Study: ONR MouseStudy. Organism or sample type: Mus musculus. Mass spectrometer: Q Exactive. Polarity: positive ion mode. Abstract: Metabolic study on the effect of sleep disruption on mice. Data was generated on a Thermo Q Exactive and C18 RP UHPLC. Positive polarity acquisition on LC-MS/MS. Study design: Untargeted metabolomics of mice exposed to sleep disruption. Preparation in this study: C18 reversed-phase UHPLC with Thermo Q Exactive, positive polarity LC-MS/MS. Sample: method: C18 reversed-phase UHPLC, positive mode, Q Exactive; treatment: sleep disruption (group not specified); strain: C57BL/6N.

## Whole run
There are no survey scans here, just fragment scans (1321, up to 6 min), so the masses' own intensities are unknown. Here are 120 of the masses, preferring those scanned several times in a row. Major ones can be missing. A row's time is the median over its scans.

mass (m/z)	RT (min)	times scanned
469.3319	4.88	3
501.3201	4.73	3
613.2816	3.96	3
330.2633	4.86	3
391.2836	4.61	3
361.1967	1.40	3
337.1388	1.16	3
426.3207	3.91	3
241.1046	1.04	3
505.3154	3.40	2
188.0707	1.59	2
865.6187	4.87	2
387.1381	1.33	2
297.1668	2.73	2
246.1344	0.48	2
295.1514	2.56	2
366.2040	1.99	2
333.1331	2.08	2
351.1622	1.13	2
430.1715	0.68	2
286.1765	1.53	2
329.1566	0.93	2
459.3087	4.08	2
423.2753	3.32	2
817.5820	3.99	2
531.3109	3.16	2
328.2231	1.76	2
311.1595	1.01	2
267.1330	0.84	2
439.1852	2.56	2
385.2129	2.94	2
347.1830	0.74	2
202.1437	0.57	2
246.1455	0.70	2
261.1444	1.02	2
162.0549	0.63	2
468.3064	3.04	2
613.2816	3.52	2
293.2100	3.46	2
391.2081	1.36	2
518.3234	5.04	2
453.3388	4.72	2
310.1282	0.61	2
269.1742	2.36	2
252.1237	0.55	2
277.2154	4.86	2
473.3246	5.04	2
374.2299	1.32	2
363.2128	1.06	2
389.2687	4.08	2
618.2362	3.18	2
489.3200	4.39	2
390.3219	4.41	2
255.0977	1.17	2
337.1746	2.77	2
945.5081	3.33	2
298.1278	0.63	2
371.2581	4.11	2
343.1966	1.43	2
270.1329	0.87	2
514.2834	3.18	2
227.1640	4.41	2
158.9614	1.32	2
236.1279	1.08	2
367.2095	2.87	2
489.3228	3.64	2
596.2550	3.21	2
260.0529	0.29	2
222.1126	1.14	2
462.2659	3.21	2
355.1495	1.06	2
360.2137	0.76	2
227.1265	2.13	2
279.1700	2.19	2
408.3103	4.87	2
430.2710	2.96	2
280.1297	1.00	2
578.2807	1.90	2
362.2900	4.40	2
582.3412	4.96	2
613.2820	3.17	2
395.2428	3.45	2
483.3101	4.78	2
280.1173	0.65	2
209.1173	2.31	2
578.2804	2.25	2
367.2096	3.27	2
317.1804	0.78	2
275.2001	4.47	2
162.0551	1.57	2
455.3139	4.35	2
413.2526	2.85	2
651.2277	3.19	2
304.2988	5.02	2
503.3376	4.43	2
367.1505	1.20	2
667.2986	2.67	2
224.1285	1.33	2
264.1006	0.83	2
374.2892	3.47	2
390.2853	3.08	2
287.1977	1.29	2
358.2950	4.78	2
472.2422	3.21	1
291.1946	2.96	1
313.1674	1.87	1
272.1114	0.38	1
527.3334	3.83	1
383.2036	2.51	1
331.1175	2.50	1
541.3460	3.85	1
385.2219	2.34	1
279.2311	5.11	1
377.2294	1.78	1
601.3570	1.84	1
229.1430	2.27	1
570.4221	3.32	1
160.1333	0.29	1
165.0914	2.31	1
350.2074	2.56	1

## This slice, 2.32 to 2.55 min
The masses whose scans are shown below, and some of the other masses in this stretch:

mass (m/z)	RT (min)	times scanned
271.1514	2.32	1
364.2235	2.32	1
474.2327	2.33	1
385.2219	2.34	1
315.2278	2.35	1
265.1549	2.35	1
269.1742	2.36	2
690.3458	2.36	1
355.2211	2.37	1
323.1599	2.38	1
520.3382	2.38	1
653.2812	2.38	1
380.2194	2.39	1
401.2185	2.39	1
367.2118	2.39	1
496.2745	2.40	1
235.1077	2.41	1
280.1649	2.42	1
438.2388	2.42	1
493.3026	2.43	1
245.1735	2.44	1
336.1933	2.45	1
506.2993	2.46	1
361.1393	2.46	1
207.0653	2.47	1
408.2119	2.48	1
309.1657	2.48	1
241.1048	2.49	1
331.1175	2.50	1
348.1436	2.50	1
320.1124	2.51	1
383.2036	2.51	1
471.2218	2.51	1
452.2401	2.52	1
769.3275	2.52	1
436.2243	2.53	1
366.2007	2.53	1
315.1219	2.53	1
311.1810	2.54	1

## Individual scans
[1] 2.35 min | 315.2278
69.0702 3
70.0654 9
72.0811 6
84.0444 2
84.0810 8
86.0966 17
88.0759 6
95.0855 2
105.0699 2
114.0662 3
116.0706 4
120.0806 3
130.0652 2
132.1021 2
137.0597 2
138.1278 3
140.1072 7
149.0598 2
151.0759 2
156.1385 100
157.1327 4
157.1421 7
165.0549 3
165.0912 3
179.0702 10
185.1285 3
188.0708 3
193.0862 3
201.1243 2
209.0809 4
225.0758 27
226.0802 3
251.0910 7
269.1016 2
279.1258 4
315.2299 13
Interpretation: Likely formula C16H30N2O4 ([M+H]+, ion C16H31N2O4+).
Peaks:
  315.2299 precursor
  157.1327 C8H17N2O+
  156.1385 C9H18NO+
  140.1072 C8H14NO+
  116.0706 C5H10NO2+
  88.0759 C4H10NO+
  86.0966 C5H12N+
  84.0810 C5H10N+
  72.0811 C4H10N+
  70.0654 C4H8N+

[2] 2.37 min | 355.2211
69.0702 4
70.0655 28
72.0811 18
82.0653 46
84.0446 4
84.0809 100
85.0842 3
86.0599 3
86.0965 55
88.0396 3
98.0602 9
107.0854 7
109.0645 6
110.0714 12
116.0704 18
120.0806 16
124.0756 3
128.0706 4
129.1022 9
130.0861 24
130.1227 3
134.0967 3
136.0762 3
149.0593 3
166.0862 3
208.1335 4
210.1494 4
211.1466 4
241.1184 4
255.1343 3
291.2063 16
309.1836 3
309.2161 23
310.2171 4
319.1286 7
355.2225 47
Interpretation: Likely formula C18H30N2O5 ([M+H]+, ion C18H31N2O5+).
Peaks:
  355.2225 precursor
  309.2161 C17H29N2O3+ (CH2O2 lost)
  291.2063 C17H27N2O2+ (CH2O2 + H2O lost)
  208.1335 C12H18NO2+
  130.0861 C6H12NO2+
  129.1022 C6H13N2O+
  128.0706 C6H10NO2+
  120.0806 C8H10N+
  116.0704 C5H10NO2+
  109.0645 C7H9O+
  107.0854 C8H11+
  98.0602 C5H8NO+
  86.0965 C5H12N+
  84.0809 C5H10N+
  82.0653 C5H8N+
  72.0811 C4H10N+
  70.0655 C4H8N+

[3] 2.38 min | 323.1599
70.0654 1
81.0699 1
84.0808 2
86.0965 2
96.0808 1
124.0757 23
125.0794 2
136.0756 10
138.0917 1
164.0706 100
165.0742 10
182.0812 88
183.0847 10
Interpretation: Tentative composition C16H23N2O5+.
Peaks:
  182.0812 C9H12NO3+
  164.0706 C9H10NO2+
  136.0756 C8H10NO+
  124.0757 C7H10NO+

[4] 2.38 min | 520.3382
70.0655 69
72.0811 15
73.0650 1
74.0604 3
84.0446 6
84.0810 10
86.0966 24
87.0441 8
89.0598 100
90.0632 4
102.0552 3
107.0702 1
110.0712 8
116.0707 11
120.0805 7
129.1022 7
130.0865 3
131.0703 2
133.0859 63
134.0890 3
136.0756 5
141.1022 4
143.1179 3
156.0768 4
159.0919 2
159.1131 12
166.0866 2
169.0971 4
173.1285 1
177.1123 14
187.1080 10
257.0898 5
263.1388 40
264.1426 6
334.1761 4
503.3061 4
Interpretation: Small ions: 120.0805 C8H10N+, 116.0707 C5H10NO2+, 89.0598 C4H9O2+, 87.0441 C4H7O2+, 86.0966 C5H12N+, 84.0810 C5H10N+, 84.0446 C4H6NO+, 72.0811 C4H10N+, 70.0655 C4H8N+. Tentative formulas, best first: C28H46N3O6+, score 0.11. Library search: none.

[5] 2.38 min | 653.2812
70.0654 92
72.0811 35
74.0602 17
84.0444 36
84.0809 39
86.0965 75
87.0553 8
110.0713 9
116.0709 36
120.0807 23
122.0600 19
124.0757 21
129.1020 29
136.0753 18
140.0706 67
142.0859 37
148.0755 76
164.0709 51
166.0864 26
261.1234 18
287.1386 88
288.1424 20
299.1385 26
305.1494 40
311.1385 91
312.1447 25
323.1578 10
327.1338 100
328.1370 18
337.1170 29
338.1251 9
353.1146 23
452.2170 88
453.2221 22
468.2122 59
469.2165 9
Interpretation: Small ions: 120.0807 C8H10N+, 116.0709 C5H10NO2+, 87.0553 C3H7N2O+, 86.0965 C5H12N+, 84.0809 C5H10N+, 84.0444 C4H6NO+, 74.0602 C3H8NO+, 72.0811 C4H10N+, 70.0654 C4H8N+. No confident formula. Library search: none.

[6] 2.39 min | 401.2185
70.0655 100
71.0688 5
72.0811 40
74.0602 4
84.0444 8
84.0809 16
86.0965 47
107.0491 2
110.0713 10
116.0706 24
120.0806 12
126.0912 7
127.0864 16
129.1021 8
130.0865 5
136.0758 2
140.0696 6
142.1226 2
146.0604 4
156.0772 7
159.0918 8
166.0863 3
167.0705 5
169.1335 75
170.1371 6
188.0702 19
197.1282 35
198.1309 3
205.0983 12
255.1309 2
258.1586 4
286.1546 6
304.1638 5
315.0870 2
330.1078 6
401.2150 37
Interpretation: Tentative composition C21H29N4O4+.
Peaks:
  401.2150 precursor
  304.1638 C16H22N3O3+ (C5H7NO lost)
  286.1546 C16H20N3O2+
  258.1586 C15H20N3O+
  205.0983 C11H13N2O2+
  197.1282 C10H17N2O2+
  188.0702 C11H10NO2+
  169.1335 C9H17N2O+
  167.0705 C9H11O3+
  159.0918 C10H11N2+
  156.0772 C6H10N3O2+
  146.0604 C9H8NO+
  130.0865 C6H12NO2+
  129.1021 C6H13N2O+
  127.0864 C6H11N2O+
  126.0912 C7H12NO+
  120.0806 C8H10N+
  116.0706 C5H10NO2+
  110.0713 C5H8N3+
  86.0965 C5H12N+
  84.0809 C5H10N+
  84.0444 C4H6NO+
  74.0602 C3H8NO+
  72.0811 C4H10N+
  70.0655 C4H8N+

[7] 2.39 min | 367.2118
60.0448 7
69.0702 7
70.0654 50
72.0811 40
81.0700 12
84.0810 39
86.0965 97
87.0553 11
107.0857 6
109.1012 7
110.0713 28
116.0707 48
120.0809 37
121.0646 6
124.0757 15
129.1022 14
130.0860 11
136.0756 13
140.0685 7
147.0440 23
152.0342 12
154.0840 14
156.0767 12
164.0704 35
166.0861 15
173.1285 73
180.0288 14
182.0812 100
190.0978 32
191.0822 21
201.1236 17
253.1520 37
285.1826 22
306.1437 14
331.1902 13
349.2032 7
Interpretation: Neutral losses: 2 H2O to 331.1902. Small ions: 120.0809 C8H10N+, 116.0707 C5H10NO2+, 109.1012 C8H13+, 107.0857 C8H11+, 87.0553 C3H7N2O+, 86.0965 C5H12N+, 84.0810 C5H10N+, 81.0700 C6H9+, 72.0811 C4H10N+, 70.0654 C4H8N+, 69.0702 C5H9+, 60.0448 C2H6NO+. Tentative formulas, best first: C21H27N4O2+, score 0.34. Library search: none.

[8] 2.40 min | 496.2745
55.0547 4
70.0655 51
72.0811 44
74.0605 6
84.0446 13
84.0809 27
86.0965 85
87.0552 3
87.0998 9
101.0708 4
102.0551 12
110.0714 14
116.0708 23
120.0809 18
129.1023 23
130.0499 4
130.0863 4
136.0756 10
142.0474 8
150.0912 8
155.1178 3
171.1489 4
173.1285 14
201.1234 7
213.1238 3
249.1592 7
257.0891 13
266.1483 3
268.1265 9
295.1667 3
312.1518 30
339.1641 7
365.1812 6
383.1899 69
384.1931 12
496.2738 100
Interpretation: Tentative composition C21H39N5NaO7+. Another ion of the same compound would help confirm this.
Peaks:
  496.2738 precursor
  201.1234 C9H17N2O3+
  173.1285 C8H17N2O2+
  171.1489 C9H19N2O+
  150.0912 C9H12NO+
  142.0474 C4H9NNaO3+
  136.0756 C8H10NO+
  130.0863 C6H12NO2+
  130.0499 C5H8NO3+
  129.1023 C6H13N2O+
  120.0809 C8H10N+
  116.0708 C5H10NO2+
  110.0714 C5H8N3+
  102.0551 C4H8NO2+
  101.0708 C4H9N2O+
  87.0552 C3H7N2O+
  86.0965 C5H12N+
  84.0809 C5H10N+
  84.0446 C4H6NO+
  74.0605 C3H8NO+
  72.0811 C4H10N+
  70.0655 C4H8N+
  55.0547 C4H7+

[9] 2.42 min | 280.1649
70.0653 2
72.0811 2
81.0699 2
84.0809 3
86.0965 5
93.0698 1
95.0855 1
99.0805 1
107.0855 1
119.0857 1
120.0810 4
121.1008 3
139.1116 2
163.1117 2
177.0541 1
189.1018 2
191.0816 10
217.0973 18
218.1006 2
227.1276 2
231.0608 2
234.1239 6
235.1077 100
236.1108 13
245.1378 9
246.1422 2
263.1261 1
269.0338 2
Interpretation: Tentative composition C14H22N3O3+.
Peaks:
  235.1077 C12H15N2O3+ (C2H7N lost)
  234.1239 C12H16N3O2+ (C2H6O lost)
  217.0973 C12H13N2O2+
  191.0816 C10H11N2O2+ (C4H11NO lost)
  86.0965 C5H12N+

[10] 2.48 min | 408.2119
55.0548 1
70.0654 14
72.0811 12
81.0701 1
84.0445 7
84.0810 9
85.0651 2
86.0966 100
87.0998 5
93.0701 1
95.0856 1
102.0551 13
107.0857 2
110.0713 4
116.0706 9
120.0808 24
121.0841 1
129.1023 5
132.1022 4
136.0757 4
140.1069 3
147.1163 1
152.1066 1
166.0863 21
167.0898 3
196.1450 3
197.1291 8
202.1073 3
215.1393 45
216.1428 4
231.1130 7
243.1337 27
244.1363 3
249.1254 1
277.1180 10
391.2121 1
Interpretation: Tentatively Ile-Glu-Phe, CCC(C)C(N)C(=O)NC(CCC(=O)O)C(=O)NC(Cc1ccccc1)C(=O)O or a related isomer (C20H29N3O6, [M+H]+).
Ranked candidates for C20H29N3O6 [M+H]+:
  Ile-Glu-Phe, CCC(C)C(N)C(=O)NC(CCC(=O)O)C(=O)NC(Cc1ccccc1)C(=O)O, p=0.34
  Leu-Glu-Phe, CC(C)CC(N)C(=O)NC(CCC(=O)O)C(=O)NC(Cc1ccccc1)C(=O)O, p=0.09
  Glu-Ile-Phe, CCC(C)C(NC(=O)C(N)CCC(=O)O)C(=O)NC(Cc1ccccc1)C(=O)O, p=0.04
  other, p=0.53
Peaks:
  277.1180 C14H17N2O4+
  243.1337 C11H19N2O4+
  231.1130 C13H15N2O2+
  215.1393 C10H19N2O3+
  197.1291 C10H17N2O2+
  166.0863 C9H12NO2+
  132.1022 C6H14NO2+
  129.1023 C6H13N2O+
  120.0808 C8H10N+
  116.0706 C5H10NO2+
  102.0551 C4H8NO2+
  86.0966 C5H12N+
  84.0810 C5H10N+
  84.0445 C4H6NO+
  72.0811 C4H10N+
  70.0654 C4H8N+

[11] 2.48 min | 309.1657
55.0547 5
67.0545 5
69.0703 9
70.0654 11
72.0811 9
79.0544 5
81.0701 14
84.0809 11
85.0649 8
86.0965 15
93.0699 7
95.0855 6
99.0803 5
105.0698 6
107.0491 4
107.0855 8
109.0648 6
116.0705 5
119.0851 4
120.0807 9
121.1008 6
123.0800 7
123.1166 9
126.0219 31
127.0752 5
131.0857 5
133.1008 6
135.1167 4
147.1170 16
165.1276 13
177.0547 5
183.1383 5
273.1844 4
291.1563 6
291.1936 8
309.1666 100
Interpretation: Neutral losses: H2O to 291.1563. Small ions: 147.1170 C11H15+, 135.1167 C10H15+, 131.0857 C10H11+, 123.1166 C9H15+, 119.0851 C9H11+, 116.0705 C5H10NO2+, 107.0855 C8H11+, 105.0698 C8H9+, 95.0855 C7H11+, 93.0699 C7H9+, 86.0965 C5H12N+, 84.0809 C5H10N+, 81.0701 C6H9+, 79.0544 C6H7+, 72.0811 C4H10N+, 70.0654 C4H8N+, 69.0703 C5H9+, 67.0545 C5H7+, 55.0547 C4H7+. No confident formula. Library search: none.

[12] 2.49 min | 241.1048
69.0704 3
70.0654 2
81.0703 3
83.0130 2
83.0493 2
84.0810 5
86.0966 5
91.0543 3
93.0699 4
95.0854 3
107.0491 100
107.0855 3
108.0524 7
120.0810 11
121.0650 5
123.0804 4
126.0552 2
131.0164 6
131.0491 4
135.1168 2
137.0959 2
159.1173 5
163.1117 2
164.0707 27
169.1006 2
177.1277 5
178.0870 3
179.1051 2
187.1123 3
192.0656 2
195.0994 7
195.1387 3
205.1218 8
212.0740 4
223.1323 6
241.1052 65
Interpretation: Small ions: 120.0810 C8H10N+. No confident formula. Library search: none.

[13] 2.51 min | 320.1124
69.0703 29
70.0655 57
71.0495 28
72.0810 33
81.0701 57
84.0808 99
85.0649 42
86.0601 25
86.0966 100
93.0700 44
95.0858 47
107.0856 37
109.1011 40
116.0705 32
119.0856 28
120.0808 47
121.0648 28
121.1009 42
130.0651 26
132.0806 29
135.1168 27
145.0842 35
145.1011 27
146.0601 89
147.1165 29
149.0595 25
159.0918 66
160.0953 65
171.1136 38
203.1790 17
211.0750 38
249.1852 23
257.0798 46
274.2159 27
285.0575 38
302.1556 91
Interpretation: Tentative composition C16H18NO6+.
Peaks:
  257.0798 C15H13O4+ (CH5NO2 lost)
  211.0750 C14H11O2+
  149.0595 C9H9O2+
  147.1165 C11H15+
  146.0601 C9H8NO+
  145.1011 C11H13+
  135.1168 C10H15+
  132.0806 C9H10N+
  130.0651 C9H8N+
  121.0648 C8H9O+
  120.0808 C8H10N+
  119.0856 C9H11+
  116.0705 C5H10NO2+
  109.1011 C8H13+
  107.0856 C8H11+
  95.0858 C7H11+
  93.0700 C7H9+
  86.0966 C5H12N+
  86.0601 C4H8NO+
  85.0649 C5H9O+
  84.0808 C5H10N+
  81.0701 C6H9+
  72.0810 C4H10N+
  71.0495 C4H7O+
  70.0655 C4H8N+
  69.0703 C5H9+

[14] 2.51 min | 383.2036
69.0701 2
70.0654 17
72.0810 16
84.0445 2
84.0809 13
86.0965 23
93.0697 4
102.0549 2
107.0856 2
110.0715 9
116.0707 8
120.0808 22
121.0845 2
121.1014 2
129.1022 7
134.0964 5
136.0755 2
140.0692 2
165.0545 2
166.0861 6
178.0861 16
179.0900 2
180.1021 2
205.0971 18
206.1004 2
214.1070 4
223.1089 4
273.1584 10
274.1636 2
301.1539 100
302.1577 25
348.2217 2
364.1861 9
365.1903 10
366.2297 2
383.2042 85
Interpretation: Small ions: 134.0964 C9H12N+, 120.0808 C8H10N+, 116.0707 C5H10NO2+, 86.0965 C5H12N+, 84.0809 C5H10N+, 72.0810 C4H10N+, 70.0654 C4H8N+. No confident formula. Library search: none.

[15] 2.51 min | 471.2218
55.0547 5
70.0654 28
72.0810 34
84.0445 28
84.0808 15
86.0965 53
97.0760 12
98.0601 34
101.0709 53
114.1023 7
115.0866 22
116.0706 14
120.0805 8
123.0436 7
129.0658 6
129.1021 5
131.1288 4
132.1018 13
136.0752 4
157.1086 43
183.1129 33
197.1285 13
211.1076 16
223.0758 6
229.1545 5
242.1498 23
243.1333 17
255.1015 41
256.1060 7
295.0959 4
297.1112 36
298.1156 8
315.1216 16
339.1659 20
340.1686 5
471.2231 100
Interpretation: Small ions: 131.1288 C5H15N4+, 120.0805 C8H10N+, 116.0706 C5H10NO2+, 115.0866 C5H11N2O+, 101.0709 C4H9N2O+, 97.0760 C5H9N2+, 86.0965 C5H12N+, 84.0808 C5H10N+, 84.0445 C4H6NO+, 72.0810 C4H10N+, 70.0654 C4H8N+, 55.0547 C4H7+. No confident formula. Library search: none.

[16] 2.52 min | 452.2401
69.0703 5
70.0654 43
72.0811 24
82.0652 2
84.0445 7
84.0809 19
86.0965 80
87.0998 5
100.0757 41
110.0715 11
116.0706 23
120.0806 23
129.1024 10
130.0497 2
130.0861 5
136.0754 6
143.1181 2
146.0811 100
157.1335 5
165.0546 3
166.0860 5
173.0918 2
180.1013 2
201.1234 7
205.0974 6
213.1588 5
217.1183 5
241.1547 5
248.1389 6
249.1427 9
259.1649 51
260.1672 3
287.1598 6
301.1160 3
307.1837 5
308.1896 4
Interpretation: Likely formula C22H33N3O7 ([M+H]+, ion C22H34N3O7+).
Peaks:
  287.1598 C13H23N2O5+
  259.1649 C12H23N2O4+
  249.1427 C10H21N2O5+
  248.1389 C13H18N3O2+
  241.1547 C12H21N2O3+
  217.1183 C9H17N2O4+
  213.1588 C11H21N2O2+
  205.0974 C11H13N2O2+
  201.1234 C9H17N2O3+
  166.0860 C9H12NO2+
  157.1335 C8H17N2O+
  146.0811 C6H12NO3+
  136.0754 C8H10NO+
  130.0861 C6H12NO2+
  129.1024 C6H13N2O+
  120.0806 C8H10N+
  116.0706 C5H10NO2+
  110.0715 C5H8N3+
  100.0757 C5H10NO+
  86.0965 C5H12N+
  84.0809 C5H10N+
  84.0445 C4H6NO+
  72.0811 C4H10N+
  70.0654 C4H8N+
  69.0703 C5H9+

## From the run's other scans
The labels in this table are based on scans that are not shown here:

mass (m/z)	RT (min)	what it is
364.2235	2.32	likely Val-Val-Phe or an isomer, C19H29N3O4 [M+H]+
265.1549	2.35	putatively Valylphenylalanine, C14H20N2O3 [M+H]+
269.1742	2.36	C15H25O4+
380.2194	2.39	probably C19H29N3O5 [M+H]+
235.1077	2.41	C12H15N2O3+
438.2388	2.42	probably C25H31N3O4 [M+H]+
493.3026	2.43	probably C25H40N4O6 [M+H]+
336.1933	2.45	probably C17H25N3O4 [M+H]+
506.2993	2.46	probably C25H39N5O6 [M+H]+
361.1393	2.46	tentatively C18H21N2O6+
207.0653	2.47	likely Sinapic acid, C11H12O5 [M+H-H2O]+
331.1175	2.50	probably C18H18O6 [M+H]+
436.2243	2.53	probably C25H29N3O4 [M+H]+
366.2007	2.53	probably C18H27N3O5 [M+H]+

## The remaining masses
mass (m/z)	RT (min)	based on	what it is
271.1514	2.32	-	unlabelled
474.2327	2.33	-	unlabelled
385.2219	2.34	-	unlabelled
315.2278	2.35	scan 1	probably C16H30N2O4 [M+H]+
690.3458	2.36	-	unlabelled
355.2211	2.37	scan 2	probably C18H30N2O5 [M+H]+
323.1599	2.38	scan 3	tentatively C16H23N2O5+
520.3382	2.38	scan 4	unlabelled
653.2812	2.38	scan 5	unlabelled
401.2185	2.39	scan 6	tentatively C21H29N4O4+
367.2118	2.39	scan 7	unlabelled
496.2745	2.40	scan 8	tentatively C21H39N5NaO7+
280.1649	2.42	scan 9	tentatively C14H22N3O3+
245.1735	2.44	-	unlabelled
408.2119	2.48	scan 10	tentatively Ile-Glu-Phe or an isomer, C20H29N3O6 [M+H]+
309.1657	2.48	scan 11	unlabelled
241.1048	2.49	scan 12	unlabelled
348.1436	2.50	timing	probably [M+NH4]+ of the molecule that gives 331.1175 (C18H18O6)
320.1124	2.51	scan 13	tentatively C16H18NO6+
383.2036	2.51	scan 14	unlabelled
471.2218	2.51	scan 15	unlabelled
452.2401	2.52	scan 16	probably C22H33N3O7 [M+H]+
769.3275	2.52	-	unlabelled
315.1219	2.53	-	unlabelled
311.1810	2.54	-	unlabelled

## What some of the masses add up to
- At 2.50 min, 2 masses probably come from one molecule, C18H18O6: 331.1175 [M+H]+ and 348.1436 [M+NH4]+.